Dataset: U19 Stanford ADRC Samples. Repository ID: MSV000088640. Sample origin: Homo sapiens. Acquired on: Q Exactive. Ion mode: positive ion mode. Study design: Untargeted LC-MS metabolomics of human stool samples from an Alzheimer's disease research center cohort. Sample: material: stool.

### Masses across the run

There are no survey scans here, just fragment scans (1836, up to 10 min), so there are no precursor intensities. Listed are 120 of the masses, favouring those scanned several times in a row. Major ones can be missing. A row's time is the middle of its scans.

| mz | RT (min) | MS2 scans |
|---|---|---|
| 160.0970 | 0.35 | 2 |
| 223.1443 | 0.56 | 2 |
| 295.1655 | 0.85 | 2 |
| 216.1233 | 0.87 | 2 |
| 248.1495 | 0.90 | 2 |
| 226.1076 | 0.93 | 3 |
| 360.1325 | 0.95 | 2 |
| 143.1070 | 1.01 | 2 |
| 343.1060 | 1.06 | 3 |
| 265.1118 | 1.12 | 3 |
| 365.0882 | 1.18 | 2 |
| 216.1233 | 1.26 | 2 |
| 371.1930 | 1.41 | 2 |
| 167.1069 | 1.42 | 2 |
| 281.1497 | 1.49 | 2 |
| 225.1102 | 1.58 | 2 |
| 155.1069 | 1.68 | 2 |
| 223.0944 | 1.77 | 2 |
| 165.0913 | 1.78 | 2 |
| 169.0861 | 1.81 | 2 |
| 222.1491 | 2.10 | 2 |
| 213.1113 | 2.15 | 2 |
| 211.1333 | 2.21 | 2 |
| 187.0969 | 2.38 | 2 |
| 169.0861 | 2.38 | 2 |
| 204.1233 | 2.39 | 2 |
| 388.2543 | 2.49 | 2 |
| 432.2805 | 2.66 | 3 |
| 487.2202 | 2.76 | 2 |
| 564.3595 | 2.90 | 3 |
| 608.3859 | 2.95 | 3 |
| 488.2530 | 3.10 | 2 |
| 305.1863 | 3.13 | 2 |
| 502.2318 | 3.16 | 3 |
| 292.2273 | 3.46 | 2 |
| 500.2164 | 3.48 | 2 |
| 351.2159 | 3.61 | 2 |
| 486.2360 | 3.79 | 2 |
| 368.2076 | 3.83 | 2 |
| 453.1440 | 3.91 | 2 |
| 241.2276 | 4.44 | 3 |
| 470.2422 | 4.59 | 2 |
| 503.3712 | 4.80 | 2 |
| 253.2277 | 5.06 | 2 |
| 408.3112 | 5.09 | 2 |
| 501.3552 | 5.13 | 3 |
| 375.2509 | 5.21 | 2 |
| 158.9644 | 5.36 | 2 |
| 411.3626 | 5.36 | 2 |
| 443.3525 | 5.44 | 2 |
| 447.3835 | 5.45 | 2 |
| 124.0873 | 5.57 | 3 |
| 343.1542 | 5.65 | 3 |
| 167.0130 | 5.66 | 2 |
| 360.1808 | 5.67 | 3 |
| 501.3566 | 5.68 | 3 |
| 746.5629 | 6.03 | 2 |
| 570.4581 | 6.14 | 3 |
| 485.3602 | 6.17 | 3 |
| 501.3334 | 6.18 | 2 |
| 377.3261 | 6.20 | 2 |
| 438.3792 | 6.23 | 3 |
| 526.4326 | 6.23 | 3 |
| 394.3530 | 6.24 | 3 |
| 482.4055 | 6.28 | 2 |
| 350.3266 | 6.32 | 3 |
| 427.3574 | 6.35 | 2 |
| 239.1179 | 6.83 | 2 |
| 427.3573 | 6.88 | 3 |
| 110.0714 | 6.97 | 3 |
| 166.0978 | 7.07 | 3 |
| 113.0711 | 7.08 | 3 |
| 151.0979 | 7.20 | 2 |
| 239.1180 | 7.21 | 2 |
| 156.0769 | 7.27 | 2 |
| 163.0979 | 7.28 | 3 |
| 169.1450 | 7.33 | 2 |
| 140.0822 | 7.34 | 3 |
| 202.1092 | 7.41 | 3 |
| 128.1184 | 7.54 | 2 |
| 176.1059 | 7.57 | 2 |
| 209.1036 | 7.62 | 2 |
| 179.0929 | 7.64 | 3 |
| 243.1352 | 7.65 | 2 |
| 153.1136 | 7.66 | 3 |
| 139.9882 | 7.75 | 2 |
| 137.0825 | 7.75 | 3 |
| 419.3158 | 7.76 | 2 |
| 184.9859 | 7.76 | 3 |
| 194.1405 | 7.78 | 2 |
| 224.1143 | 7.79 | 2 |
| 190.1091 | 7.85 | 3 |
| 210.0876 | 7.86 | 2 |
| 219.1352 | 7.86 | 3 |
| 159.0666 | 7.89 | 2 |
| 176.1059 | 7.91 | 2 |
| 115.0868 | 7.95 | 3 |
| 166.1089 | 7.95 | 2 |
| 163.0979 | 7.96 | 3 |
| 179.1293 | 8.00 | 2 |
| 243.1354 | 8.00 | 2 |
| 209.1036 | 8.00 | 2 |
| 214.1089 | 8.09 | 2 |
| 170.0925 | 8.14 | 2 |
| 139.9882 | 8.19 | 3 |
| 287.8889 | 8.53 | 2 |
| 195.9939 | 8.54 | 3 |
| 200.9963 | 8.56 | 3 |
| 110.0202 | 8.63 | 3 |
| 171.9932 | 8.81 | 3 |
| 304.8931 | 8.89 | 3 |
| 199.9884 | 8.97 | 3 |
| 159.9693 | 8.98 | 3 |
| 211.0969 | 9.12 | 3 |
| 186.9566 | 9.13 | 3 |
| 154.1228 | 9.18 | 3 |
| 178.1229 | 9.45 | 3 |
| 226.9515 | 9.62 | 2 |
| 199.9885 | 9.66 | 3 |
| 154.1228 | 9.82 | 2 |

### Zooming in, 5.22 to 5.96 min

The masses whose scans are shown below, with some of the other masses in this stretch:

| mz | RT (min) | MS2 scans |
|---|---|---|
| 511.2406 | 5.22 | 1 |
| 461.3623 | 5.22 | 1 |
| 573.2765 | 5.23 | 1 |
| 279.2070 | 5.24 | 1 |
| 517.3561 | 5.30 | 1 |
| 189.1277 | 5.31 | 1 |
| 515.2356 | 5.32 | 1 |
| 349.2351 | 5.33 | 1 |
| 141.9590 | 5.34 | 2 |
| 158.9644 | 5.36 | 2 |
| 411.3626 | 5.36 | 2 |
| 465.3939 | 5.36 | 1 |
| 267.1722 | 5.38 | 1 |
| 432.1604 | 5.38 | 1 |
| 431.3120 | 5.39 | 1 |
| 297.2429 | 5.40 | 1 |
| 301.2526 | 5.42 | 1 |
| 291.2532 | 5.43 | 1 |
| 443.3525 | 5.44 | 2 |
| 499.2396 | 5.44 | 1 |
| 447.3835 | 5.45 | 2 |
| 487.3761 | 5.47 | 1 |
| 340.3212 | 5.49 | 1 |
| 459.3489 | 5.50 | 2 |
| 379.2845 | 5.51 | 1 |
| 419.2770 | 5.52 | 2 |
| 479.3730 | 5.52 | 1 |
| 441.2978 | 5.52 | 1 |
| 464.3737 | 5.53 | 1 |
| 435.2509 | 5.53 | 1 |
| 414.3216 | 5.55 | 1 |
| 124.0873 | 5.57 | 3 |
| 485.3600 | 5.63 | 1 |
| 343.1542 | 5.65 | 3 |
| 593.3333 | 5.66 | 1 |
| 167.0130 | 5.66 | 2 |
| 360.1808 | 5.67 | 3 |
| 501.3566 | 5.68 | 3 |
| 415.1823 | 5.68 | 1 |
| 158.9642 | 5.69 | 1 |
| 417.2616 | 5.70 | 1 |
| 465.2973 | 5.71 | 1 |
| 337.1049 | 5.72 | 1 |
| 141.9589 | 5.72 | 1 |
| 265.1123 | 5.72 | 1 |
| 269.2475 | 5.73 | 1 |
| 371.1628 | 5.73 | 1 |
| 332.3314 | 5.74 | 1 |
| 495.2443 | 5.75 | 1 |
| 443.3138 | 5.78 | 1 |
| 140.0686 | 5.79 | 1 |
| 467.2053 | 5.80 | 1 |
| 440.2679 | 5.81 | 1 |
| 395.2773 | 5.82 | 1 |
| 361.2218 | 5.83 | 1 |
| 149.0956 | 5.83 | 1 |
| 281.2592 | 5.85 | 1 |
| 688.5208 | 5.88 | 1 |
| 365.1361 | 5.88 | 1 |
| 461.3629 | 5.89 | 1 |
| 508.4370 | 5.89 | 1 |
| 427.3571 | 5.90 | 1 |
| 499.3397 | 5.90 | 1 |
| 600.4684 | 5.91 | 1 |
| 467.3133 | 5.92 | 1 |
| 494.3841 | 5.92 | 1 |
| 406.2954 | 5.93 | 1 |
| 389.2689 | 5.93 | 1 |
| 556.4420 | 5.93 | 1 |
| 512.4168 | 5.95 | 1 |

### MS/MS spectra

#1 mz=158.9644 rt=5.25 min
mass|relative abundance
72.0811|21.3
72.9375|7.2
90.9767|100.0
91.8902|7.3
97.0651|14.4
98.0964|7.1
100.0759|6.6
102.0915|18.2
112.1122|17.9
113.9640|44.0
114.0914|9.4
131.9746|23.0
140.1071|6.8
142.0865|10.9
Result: Reads as salt cluster ion. A better scan would help confirm this. (p = 0.78)

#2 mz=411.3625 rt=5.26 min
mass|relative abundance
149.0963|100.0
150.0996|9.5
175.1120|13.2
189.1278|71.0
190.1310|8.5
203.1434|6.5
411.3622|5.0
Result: Tentatively CC(C)=CCCC(C)CCCC(C)=CCCC1(C)CCc2cc(C)c(C)c(C)c2O1 or a related isomer (C29H46O, [M+H]+). (p = 0.51).
Ranked candidates: CC(C)=CCCC(C)CCCC(C)=CCCC1(C)CCc2cc(C)c(C)c(C)c2O1 as [M+H]+ (9%); CC(C)=CCCC(C)CCCC(C)CCCC1(C)CCc2c(C)c(O)c(C)c(C)c2O1 as [M+H-H2O]+ (6%); CC(C)=CCCC(C)CCCC(C)=CCCC1(C)CCc2c(C)cc(C)c(C)c2O1 as [M+H]+ (in silico) (3%); none of these (82%)
Peaks: 149.0963: C10H13O+; 175.1120: C12H15O+; 189.1278: C13H17O+; 203.1434: C14H19O+; 411.3622: C29H47O+ (precursor)

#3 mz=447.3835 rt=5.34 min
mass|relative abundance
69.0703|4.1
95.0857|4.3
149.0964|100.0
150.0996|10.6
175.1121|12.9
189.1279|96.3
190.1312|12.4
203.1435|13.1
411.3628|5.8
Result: Likely formula C29H50O3 ([M+H]+, ion C29H51O3+). (p = 0.83).
Peaks: 69.0703: C5H9+; 95.0857: C7H11+; 149.0964: C10H13O+; 175.1121: C12H15O+; 189.1279: C13H17O+; 203.1435: C14H19O+; 411.3628: C29H47O+ (loss of 2 H2O)

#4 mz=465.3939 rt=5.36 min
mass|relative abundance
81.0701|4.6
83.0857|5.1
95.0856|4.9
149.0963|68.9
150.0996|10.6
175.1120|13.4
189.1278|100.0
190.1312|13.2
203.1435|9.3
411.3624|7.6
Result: Likely formula C29H52O4 ([M+H]+, ion C29H53O4+). (p = 0.76).
Peaks: 81.0701: C6H9+; 83.0857: C6H11+; 95.0856: C7H11+; 149.0963: C10H13O+; 175.1120: C12H15O+; 189.1278: C13H17O+; 203.1435: C14H19O+; 411.3624: C29H47O+ (loss of 3 H2O)

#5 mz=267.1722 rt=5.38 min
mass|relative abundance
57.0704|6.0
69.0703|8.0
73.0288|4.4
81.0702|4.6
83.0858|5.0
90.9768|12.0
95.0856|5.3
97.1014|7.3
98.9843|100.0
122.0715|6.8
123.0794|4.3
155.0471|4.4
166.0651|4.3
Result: Tentatively Tributyl phosphate, CCCCOP(=O)(OCCCC)OCCCC (C12H27O4P, [M+H]+). (p = 0.59).
Ranked candidates for C12H27O4P [M+H]+: Tributyl phosphate, CCCCOP(=O)(OCCCC)OCCCC (59%); Triisobutyl phosphate, CC(C)COP(=O)(OCC(C)C)OCC(C)C (6%); none of these (35%)
Peaks: 57.0704: C4H9+; 69.0703: C5H9+; 81.0702: C6H9+; 83.0858: C6H11+; 95.0856: C7H11+; 97.1014: C7H13+; 98.9843: H4O4P+; 155.0471: C4H12O4P+

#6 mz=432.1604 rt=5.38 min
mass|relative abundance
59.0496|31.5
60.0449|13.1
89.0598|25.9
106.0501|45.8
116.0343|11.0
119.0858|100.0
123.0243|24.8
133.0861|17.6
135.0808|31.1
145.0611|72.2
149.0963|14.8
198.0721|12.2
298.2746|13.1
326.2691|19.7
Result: Low-mass fragments fit 149.0963 C10H13O+, 145.0611 C5H9N2O3+, 135.0808 C9H11O+, 133.0861 C6H13O3+, 119.0858 C9H11+, 116.0343 C4H6NO3+, 106.0501 C3H8NO3+, 89.0598 C4H9O2+, 60.0449 C2H6NO+, 59.0496 C3H7O+. Often a marker: 133.0861 (polyethylene glycol unit), 89.0598 (polyethylene glycol unit); isomers are possible.

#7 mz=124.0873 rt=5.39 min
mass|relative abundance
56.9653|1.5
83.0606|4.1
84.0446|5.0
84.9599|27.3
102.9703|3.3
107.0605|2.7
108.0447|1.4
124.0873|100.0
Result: Best ion formula, uncertain: C6H10N3+. Possibly formed in the source.

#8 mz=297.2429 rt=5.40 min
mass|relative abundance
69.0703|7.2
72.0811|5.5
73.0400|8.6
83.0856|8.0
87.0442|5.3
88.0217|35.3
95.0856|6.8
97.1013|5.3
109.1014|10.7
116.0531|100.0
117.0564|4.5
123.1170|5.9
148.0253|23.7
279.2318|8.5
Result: The ion is C18H33O3+. Some main peaks are unassigned, so the spectrum may be mixed.

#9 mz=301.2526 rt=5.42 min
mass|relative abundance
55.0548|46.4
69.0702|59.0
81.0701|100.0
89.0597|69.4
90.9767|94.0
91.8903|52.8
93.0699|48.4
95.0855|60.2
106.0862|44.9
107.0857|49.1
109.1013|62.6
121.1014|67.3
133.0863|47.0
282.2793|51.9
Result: Best ion formula, uncertain: C21H33O+. (p = 0.87).
Ranked candidates for C21H32O [M+H]+: Allylestrenol, C=CCC1(O)CCC2C3CCC4=CCCCC4C3CCC21C (47%); CCC1=CCC2C3CC=C4CC(O)CCC4(C)C3CCC12C (6%); CCC12CCC(C)=CC1=CCC1C2CCC2(C)C(O)CCC12 (5%); none of these (42%)
Peaks: 55.0548: C4H7+; 69.0702: C5H9+; 81.0701: C6H9+; 93.0699: C7H9+; 95.0855: C7H11+; 107.0857: C8H11+; 109.1013: C8H13+; 121.1014: C9H13+

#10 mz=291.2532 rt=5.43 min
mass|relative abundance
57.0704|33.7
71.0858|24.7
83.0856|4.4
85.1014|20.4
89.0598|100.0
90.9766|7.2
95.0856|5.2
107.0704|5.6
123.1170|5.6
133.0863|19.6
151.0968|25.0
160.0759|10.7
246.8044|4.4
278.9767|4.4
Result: Tentatively 2-[2-(2-decoxyethoxy)ethoxy]ethanol, CCCCCCCCCCOCCOCCOCCO or a related isomer (C16H34O4, [M+H]+). (p = 0.52).
Peaks: 57.0704: C4H9+; 71.0858: C5H11+; 83.0856: C6H11+; 85.1014: C6H13+; 95.0856: C7H11+; 107.0704: C4H11O3+; 123.1170: C9H15+; 151.0968: C6H15O4+

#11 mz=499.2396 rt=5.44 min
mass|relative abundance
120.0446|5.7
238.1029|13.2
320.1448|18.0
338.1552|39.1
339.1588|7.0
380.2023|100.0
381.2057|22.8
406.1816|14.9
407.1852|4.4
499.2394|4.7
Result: Likely CC(C)c1c(C(=O)Nc2ccccc2)c(-c2ccccc2)c(-c2ccc(F)cc2)n1CCCCC(=O)O (C31H31FN2O3, [M+H]+). (p = 0.74).
Ranked candidates for C31H31FN2O3 [M+H]+: CC(C)c1c(C(=O)Nc2ccccc2)c(-c2ccccc2)c(-c2ccc(F)cc2)n1CCCCC(=O)O (74%); none of these (26%)
Peaks: 120.0446: C7H6NO+ (*C(=O)Nc1ccccc1); 238.1029: C16H13FN+; 499.2394: C31H32FN2O3+ (precursor)

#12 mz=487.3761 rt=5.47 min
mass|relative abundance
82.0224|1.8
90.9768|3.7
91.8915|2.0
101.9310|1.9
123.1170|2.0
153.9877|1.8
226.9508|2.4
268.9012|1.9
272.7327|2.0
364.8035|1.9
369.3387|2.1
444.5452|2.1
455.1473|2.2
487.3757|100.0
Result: Best ion formula, uncertain: C29H52NaO4+. This ion alone may not settle the call.

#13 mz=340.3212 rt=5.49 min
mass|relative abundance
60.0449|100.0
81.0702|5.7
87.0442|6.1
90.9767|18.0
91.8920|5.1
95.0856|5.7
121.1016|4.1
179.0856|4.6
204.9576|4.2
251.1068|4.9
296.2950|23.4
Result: The ion is C21H42NO2+. (p = 0.99).
Peaks: 60.0449: C2H6NO+; 81.0702: C6H9+; 87.0442: C4H7O2+; 95.0856: C7H11+; 121.1016: C9H13+; 296.2950: C19H38NO+ (loss of C2H4O)

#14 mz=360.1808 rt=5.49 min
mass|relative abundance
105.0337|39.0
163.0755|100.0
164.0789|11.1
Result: Tentatively Di(propylene glycol) dibenzoate, CC(COCC(C)OC(=O)c1ccccc1)OC(=O)c1ccccc1 (C20H22O5, [M+NH4]+). (p = 0.63).
Ranked candidates for C20H22O5 [M+NH4]+: Di(propylene glycol) dibenzoate, CC(COCC(C)OC(=O)c1ccccc1)OC(=O)c1ccccc1 (63%); 2-(2-benzoyloxypropoxy)propyl benzoate, CC(COC(=O)c1ccccc1)OCC(C)OC(=O)c1ccccc1 (14%); 2-(1-benzoyloxypropan-2-yloxy)propyl benzoate, CC(COC(=O)c1ccccc1)OC(C)COC(=O)c1ccccc1 (6%); 3-(3-benzoyloxypropoxy)propyl benzoate, O=C(OCCCOCCCOC(=O)c1ccccc1)c1ccccc1 (4%); none of these (13%)
Peaks: 105.0337: C7H5O+; 163.0755: C10H11O2+

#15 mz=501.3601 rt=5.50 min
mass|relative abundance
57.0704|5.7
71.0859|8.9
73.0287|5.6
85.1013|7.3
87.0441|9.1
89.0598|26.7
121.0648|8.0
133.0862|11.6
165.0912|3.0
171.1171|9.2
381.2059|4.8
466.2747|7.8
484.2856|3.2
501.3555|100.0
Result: Low-mass fragments fit 171.1171 C13H15+, 133.0862 C6H13O3+, 121.0648 C8H9O+, 89.0598 C4H9O2+, 87.0441 C4H7O2+, 85.1013 C6H13+, 73.0287 C3H5O2+, 71.0859 C5H11+, 57.0704 C4H9+. Often a marker: 133.0862 (polyethylene glycol unit), 89.0598 (polyethylene glycol unit); isomers are possible.

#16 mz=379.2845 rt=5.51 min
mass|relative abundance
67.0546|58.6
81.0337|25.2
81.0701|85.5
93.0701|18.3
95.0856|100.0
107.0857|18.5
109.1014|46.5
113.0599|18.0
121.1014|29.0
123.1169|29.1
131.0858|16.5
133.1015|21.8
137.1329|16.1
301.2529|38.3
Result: Likely formula C23H38O4 ([M+H]+, ion C23H39O4+). (p = 0.83).
Ranked candidates for C23H38O4 [M+H]+: Persenone A, CCCCCC=CCC=CCCCCCC=CC(=O)CC(O)COC(C)=O (18%); none of these (82%)
Peaks: 67.0546: C5H7+; 81.0337: C5H5O+; 81.0701: C6H9+; 93.0701: C7H9+; 95.0856: C7H11+; 107.0857: C8H11+; 109.1014: C8H13+; 113.0599: C6H9O2+; 121.1014: C9H13+; 123.1169: C9H15+; 131.0858: C10H11+; 133.1015: C10H13+; 137.1329: C10H17+; 301.2529: C21H33O+ (loss of C2H6O3)

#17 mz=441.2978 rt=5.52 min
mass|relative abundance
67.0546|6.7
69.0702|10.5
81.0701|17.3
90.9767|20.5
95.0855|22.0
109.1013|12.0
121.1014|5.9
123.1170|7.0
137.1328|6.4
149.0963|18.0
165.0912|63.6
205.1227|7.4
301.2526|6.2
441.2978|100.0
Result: Best ion formula, uncertain: C26H42NaO4+. (p = 0.51).
Ranked candidates for C26H42O4 [M+Na]+: 11'-Carboxy-alpha-chromanol, Cc1c(C)c2c(c(C)c1O)CCC(C)(CCCC(C)CCCC(C)CCC(=O)O)O2 (29%); Cc1c(C)c2c(c(C)c1OCOCO)CCC(C)(C=CCC(C)CCCC(C)C)O2 (11%); none of these (60%)
Peaks: 67.0546: C5H7+; 69.0702: C5H9+; 81.0701: C6H9+; 95.0855: C7H11+; 109.1013: C8H13+; 121.1014: C9H13+; 123.1170: C9H15+; 137.1328: C10H17+; 149.0963: C10H13O+; 165.0912: C10H13O2+; 205.1227: C13H17O2+; 301.2526: C21H33O+; 441.2978: C26H42NaO4+ (precursor)

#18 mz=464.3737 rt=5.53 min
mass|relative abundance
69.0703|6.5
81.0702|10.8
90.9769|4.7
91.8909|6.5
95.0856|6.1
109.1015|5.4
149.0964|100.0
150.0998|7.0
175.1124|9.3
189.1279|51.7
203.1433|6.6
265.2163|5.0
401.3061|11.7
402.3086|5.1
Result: Likely formula C28H46O4 ([M+NH4]+, ion C28H50NO4+). (p = 0.72).
Peaks: 69.0703: C5H9+; 81.0702: C6H9+; 95.0856: C7H11+; 109.1015: C8H13+; 149.0964: C10H13O+; 175.1124: C12H15O+; 189.1279: C13H17O+; 203.1433: C14H19O+; 265.2163: C17H29O2+; 401.3061: C26H41O3+

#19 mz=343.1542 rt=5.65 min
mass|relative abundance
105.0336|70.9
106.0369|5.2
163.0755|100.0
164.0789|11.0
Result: Appears at about the same time as scan 14, and together they fit one molecule, C20H22O5, as [M+NH4]+ there and [M+H]+ here. Tentatively Di(propylene glycol) dibenzoate, CC(COCC(C)OC(=O)c1ccccc1)OC(=O)c1ccccc1 (C20H22O5, [M+H]+). (p = 0.61).
Ranked candidates for C20H22O5 [M+H]+: Di(propylene glycol) dibenzoate, CC(COCC(C)OC(=O)c1ccccc1)OC(=O)c1ccccc1 (61%); 2-(2-benzoyloxypropoxy)propyl benzoate, CC(COC(=O)c1ccccc1)OCC(C)OC(=O)c1ccccc1 (11%); 3-(3-benzoyloxypropoxy)propyl benzoate, O=C(OCCCOCCCOC(=O)c1ccccc1)c1ccccc1 (10%); 2-(1-benzoyloxypropan-2-yloxy)propyl benzoate, CC(COC(=O)c1ccccc1)OC(C)COC(=O)c1ccccc1 (9%); none of these (9%)
Peaks: 105.0336: C7H5O+; 163.0755: C10H11O2+

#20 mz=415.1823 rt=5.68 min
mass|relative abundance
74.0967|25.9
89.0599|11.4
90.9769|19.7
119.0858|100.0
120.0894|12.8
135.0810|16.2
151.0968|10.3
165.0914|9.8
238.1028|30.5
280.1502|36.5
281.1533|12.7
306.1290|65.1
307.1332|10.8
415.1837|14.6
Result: Likely formula C26H23FN2O2 ([M+H]+, ion C26H24FN2O2+). (p = 0.91).
Peaks: 74.0967: C4H12N+; 119.0858: C9H11+; 165.0914: C10H13O2+; 238.1028: C16H13FN+; 280.1502: C19H19FN+; 415.1837: C26H24FN2O2+ (precursor)

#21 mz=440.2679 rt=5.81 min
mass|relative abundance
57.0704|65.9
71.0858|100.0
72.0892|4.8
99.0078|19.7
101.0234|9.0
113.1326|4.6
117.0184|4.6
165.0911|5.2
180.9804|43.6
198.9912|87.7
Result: [M+NH4]+ of Docusate (C20H38O7S); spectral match. CCCCC(CC)COC(=O)CC(C(=O)OCC(CC)CCCC)S(=O)(=O)O.
Peaks: 57.0704: C4H9+ (*CCCC); 71.0858: C5H11+; 99.0078: C4H3O3+; 101.0234: C4H5O3+; 117.0184: C4H5O4+; 180.9804: C4H5O6S+; 198.9912: C4H7O7S+

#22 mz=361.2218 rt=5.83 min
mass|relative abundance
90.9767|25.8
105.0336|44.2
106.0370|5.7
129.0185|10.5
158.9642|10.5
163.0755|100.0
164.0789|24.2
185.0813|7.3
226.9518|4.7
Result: [M+H]+ of C18H32O7; probably Tributyl citrate, CCCCOC(=O)CC(O)(CC(=O)OCCCC)C(=O)OCCCC or a near isomer. (p = 0.72).
Ranked candidates for C18H32O7 [M+H]+: Tributyl citrate, CCCCOC(=O)CC(O)(CC(=O)OCCCC)C(=O)OCCCC (49%); tris(2-methylpropyl) 2-hydroxypropane-1,2,3-tricarboxylate, CC(C)COC(=O)CC(O)(CC(=O)OCC(C)C)C(=O)OCC(C)C (10%); dibutyl 2-(1-butylperoxyethenyl)-2-hydroxybutanedioate, C=C(OOCCCC)C(O)(CC(=O)OCCCC)C(=O)OCCCC (10%); CCCCOC(=O)CC(O)(CC(=O)OCC(C)C)C(=O)OCC(C)C (4%); CCCCOC(=O)CC(O)(CC(=O)OCC(C)C)C(=O)OCCCC (3%); none of these (24%)
Peaks: 105.0336: C7H5O+; 129.0185: C5H5O4+; 163.0755: C10H11O2+; 185.0813: C9H13O4+

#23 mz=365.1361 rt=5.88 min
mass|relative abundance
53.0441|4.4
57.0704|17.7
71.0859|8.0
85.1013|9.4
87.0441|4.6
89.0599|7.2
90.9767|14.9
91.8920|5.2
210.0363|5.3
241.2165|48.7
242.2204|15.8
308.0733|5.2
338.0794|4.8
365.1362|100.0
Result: Best ion formula, uncertain: C20H22NaO5+. A better scan would help confirm this.

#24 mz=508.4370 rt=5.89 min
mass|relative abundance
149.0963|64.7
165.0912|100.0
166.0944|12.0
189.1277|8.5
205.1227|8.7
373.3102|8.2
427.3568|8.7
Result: Best ion formula, uncertain: C31H58NO4+. A better scan would help confirm this. (p = 0.78).
Peaks: 149.0963: C10H13O+; 165.0912: C10H13O2+; 189.1277: C13H17O+; 205.1227: C13H17O2+; 427.3568: C29H47O2+

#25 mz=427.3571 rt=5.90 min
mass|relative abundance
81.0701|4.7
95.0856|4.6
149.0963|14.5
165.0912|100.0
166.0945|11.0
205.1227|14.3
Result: Likely formula C29H46O2 ([M+H]+, ion C29H47O2+). (p = 0.71).
Ranked candidates for C29H46O2 [M+H]+: CC(C)=CCCC(C)=CCCC(C)CCCC1(C)CCc2c(C)c(O)c(C)c(C)c2O1 (46%); CC(C)=CCCC(C)=CCCC(C)=CCCC(C)CCc1c(C)c(O)c(C)c(C)c1O (6%); none of these (48%)
Peaks: 81.0701: C6H9+; 95.0856: C7H11+; 149.0963: C10H13O+; 165.0912: C10H13O2+; 205.1227: C13H17O2+

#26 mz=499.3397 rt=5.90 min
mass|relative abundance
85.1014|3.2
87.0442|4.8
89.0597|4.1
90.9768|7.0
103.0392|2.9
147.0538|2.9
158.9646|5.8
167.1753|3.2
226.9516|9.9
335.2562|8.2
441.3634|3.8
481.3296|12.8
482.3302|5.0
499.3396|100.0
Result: Best ion formula, uncertain: C29H48NaO5+.

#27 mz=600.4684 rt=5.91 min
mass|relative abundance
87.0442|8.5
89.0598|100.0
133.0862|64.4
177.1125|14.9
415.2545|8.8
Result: [M+NH4]+ of C30H62O10; probably Polidocanol, CCCCCCCCCCCCOCCOCCOCCOCCOCCOCCOCCOCCOCCO or a near isomer. (p = 0.86).
Peaks: 87.0442: C4H7O2+; 89.0598: C4H9O2+; 133.0862: C6H13O3+; 177.1125: C8H17O4+; 415.2545: C18H39O10+

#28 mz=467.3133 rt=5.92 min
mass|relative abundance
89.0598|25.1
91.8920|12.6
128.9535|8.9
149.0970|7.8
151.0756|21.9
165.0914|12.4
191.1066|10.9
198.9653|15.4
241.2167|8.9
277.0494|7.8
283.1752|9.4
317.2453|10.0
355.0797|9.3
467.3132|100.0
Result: Best ion formula, uncertain: C28H44NaO4+. A better scan would help confirm this.

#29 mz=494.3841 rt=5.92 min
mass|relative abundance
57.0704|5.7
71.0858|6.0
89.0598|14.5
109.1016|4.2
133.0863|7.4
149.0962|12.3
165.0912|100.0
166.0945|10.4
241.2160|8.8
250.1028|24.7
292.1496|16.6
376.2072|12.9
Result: Likely formula C29H48O5 ([M+NH4]+, ion C29H52NO5+). (p = 0.86).
Ranked candidates for C29H48O5 [M+NH4]+: Cc1c(C)c2c(c(C)c1O)CCC(C)(CCCC(C)CCCC(C)(O)CCCC(C)C(=O)O)O2 (in silico) (9%); CC1=C(C)C(=O)C(CCC(C)(O)CCCC(C)CCCC(C)CCCC(C)C(=O)O)=C(C)C1=O (4%); none of these (87%)
Peaks: 57.0704: C4H9+; 71.0858: C5H11+; 109.1016: C8H13+; 149.0962: C10H13O+; 165.0912: C10H13O2+; 241.2160: C15H29O2+

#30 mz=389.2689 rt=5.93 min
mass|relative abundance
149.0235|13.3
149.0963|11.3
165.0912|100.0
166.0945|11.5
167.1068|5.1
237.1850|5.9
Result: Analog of 5'-Carboxy-alpha-chromanol (Cc1c(C)c2c(c(C)c1O)CCC(C)(CCCC(C)C(=O)O)O2); mass difference +68.0626, +C5H8. So [M+H]+ of C24H36O4. Treat the relationship as a lead only.
Peaks: 165.0912: C10H13O2+

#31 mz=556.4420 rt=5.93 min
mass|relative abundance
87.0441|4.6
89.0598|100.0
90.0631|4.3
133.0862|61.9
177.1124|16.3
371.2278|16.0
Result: [M+NH4]+ of C28H58O9; probably Octaethylene glycol monododecyl ether, CCCCCCCCCCCCOCCOCCOCCOCCOCCOCCOCCOCCO or a near isomer. (p = 0.74). Class: Organooxygen compounds.
Peaks: 87.0441: C4H7O2+; 89.0598: C4H9O2+; 133.0862: C6H13O3+; 177.1124: C8H17O4+; 371.2278: C16H35O9+

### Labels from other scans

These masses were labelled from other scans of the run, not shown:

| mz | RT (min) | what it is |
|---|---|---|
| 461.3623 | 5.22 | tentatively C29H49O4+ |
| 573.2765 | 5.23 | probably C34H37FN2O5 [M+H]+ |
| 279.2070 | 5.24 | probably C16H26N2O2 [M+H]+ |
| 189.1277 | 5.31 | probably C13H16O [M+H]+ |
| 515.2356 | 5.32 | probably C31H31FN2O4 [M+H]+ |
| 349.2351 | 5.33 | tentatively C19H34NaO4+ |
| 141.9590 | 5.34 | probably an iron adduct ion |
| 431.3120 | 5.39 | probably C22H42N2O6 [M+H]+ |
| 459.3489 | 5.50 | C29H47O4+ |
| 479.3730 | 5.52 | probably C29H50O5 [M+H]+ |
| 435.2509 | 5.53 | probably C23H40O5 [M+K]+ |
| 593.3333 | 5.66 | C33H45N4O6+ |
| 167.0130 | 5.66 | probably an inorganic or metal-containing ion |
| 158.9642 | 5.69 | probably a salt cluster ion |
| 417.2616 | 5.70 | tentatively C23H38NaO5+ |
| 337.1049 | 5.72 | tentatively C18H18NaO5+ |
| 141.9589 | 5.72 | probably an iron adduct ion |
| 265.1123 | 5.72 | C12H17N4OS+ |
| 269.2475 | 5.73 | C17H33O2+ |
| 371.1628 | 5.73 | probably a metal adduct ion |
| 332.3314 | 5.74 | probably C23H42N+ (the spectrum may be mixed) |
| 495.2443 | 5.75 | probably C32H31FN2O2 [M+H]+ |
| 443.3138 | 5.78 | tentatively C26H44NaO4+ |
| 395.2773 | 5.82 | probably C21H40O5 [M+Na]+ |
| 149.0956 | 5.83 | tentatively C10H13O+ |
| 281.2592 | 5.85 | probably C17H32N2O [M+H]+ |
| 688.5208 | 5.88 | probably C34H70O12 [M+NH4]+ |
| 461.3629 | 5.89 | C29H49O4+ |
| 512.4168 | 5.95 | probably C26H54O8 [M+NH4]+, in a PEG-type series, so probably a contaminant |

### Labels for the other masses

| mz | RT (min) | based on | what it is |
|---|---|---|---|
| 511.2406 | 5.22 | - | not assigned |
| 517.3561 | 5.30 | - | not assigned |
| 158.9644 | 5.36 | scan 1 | probably a salt cluster ion |
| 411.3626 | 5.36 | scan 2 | tentatively CC(C)=CCCC(C)CCCC(C)=CCCC1(C)CCc2cc(C)c(C)c(C)c2O1 or an isomer, C29H46O [M+H]+ |
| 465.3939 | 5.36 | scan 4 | probably C29H52O4 [M+H]+ |
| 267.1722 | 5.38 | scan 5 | tentatively Tributyl phosphate, C12H27O4P [M+H]+, usually a lab contaminant |
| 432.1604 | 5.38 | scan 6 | not assigned |
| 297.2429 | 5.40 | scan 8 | probably C18H33O3+ (the spectrum may be mixed) |
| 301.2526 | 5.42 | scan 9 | tentatively C21H33O+ |
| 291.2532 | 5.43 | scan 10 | tentatively 2-[2-(2-decoxyethoxy)ethoxy]ethanol or an isomer, C16H34O4 [M+H]+, usually a lab contaminant |
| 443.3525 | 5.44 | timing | probably [M+H-2H2O]+ of the molecule that gives 479.3730 (C29H50O5) |
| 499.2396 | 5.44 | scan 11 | likely CC(C)c1c(C(=O)Nc2ccccc2)c(-c2ccccc2)c(-c2ccc(F)cc2)n1CCCCC(=O)O, C31H31FN2O3 [M+H]+ |
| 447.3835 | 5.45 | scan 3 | probably C29H50O3 [M+H]+ |
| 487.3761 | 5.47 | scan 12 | tentatively C29H52NaO4+ |
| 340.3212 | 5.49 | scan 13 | C21H42NO2+ |
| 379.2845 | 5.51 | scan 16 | probably C23H38O4 [M+H]+ |
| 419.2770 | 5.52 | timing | probably [M+Na]+ of the molecule that gives 435.2509 (C23H40O5) |
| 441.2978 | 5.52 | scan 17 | tentatively C26H42NaO4+ |
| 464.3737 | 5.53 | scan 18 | probably C28H46O4 [M+NH4]+ |
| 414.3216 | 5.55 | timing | probably [M+NH4]+ of the molecule that gives 435.2509 (C23H40O5) |
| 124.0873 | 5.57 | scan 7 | tentatively C6H10N3+ |
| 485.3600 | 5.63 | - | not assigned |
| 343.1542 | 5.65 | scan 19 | tentatively Di(propylene glycol) dibenzoate, C20H22O5 [M+H]+, usually a lab contaminant |
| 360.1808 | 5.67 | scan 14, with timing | probably [M+NH4]+ of the molecule that gives 343.1542 (tentatively Di(propylene glycol) dibenzoate), usually a lab contaminant |
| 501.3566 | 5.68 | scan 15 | not assigned |
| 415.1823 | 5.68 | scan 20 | probably C26H23FN2O2 [M+H]+ |
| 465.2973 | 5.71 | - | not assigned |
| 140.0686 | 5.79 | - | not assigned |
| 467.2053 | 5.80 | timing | probably [M+2Na-H]+ of the molecule that gives 440.2679 (putatively Docusate), usually a lab contaminant |
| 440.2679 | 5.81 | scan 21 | putatively Docusate, C20H38O7S [M+NH4]+, usually a lab contaminant |
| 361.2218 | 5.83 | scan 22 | likely Tributyl citrate or an isomer, C18H32O7 [M+H]+, usually a lab contaminant |
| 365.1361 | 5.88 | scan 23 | tentatively C20H22NaO5+ |
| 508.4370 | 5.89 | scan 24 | tentatively C31H58NO4+ |
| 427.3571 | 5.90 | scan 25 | probably C29H46O2 [M+H]+ |
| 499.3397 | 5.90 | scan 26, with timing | probably [M+Na]+ of the molecule that gives 494.3841 (C29H48O5) |
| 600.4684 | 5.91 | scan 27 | likely Polidocanol or an isomer, C30H62O10 [M+NH4]+, usually a lab contaminant |
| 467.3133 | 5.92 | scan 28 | tentatively C28H44NaO4+ |
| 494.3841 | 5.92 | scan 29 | probably C29H48O5 [M+NH4]+ |
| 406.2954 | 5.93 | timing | probably [M+NH4]+ of the molecule that gives 389.2689 (C24H36O4) |
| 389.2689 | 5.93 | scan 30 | probably C24H36O4 [M+H]+ |
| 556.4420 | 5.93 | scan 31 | likely Octaethylene glycol monododecyl ether or an isomer, C28H58O9 [M+NH4]+, usually a lab contaminant |

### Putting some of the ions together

- At 5.52 min, 2 masses probably come from one molecule, C29H50O5: 479.3730 [M+H]+ and 443.3525 [M+H-2H2O]+.
- At 5.53 min, 3 masses probably come from one molecule, C23H40O5: 435.2509 [M+K]+, 419.2770 [M+Na]+ and 414.3216 [M+NH4]+.
- At 5.65 min, 2 masses probably come from one molecule, tentatively Di(propylene glycol) dibenzoate (C20H22O5), usually a lab contaminant: 343.1542 [M+H]+ and 360.1808 [M+NH4]+.
- At 5.81 min, 2 masses probably come from one molecule, putatively Docusate (C20H38O7S), usually a lab contaminant: 440.2679 [M+NH4]+ and 467.2053 [M+2Na-H]+.
- At 5.92 min, 2 masses probably come from one molecule, C29H48O5: 494.3841 [M+NH4]+ and 499.3397 [M+Na]+.
- At 5.93 min, 2 masses probably come from one molecule, C24H36O4: 389.2689 [M+H]+ and 406.2954 [M+NH4]+.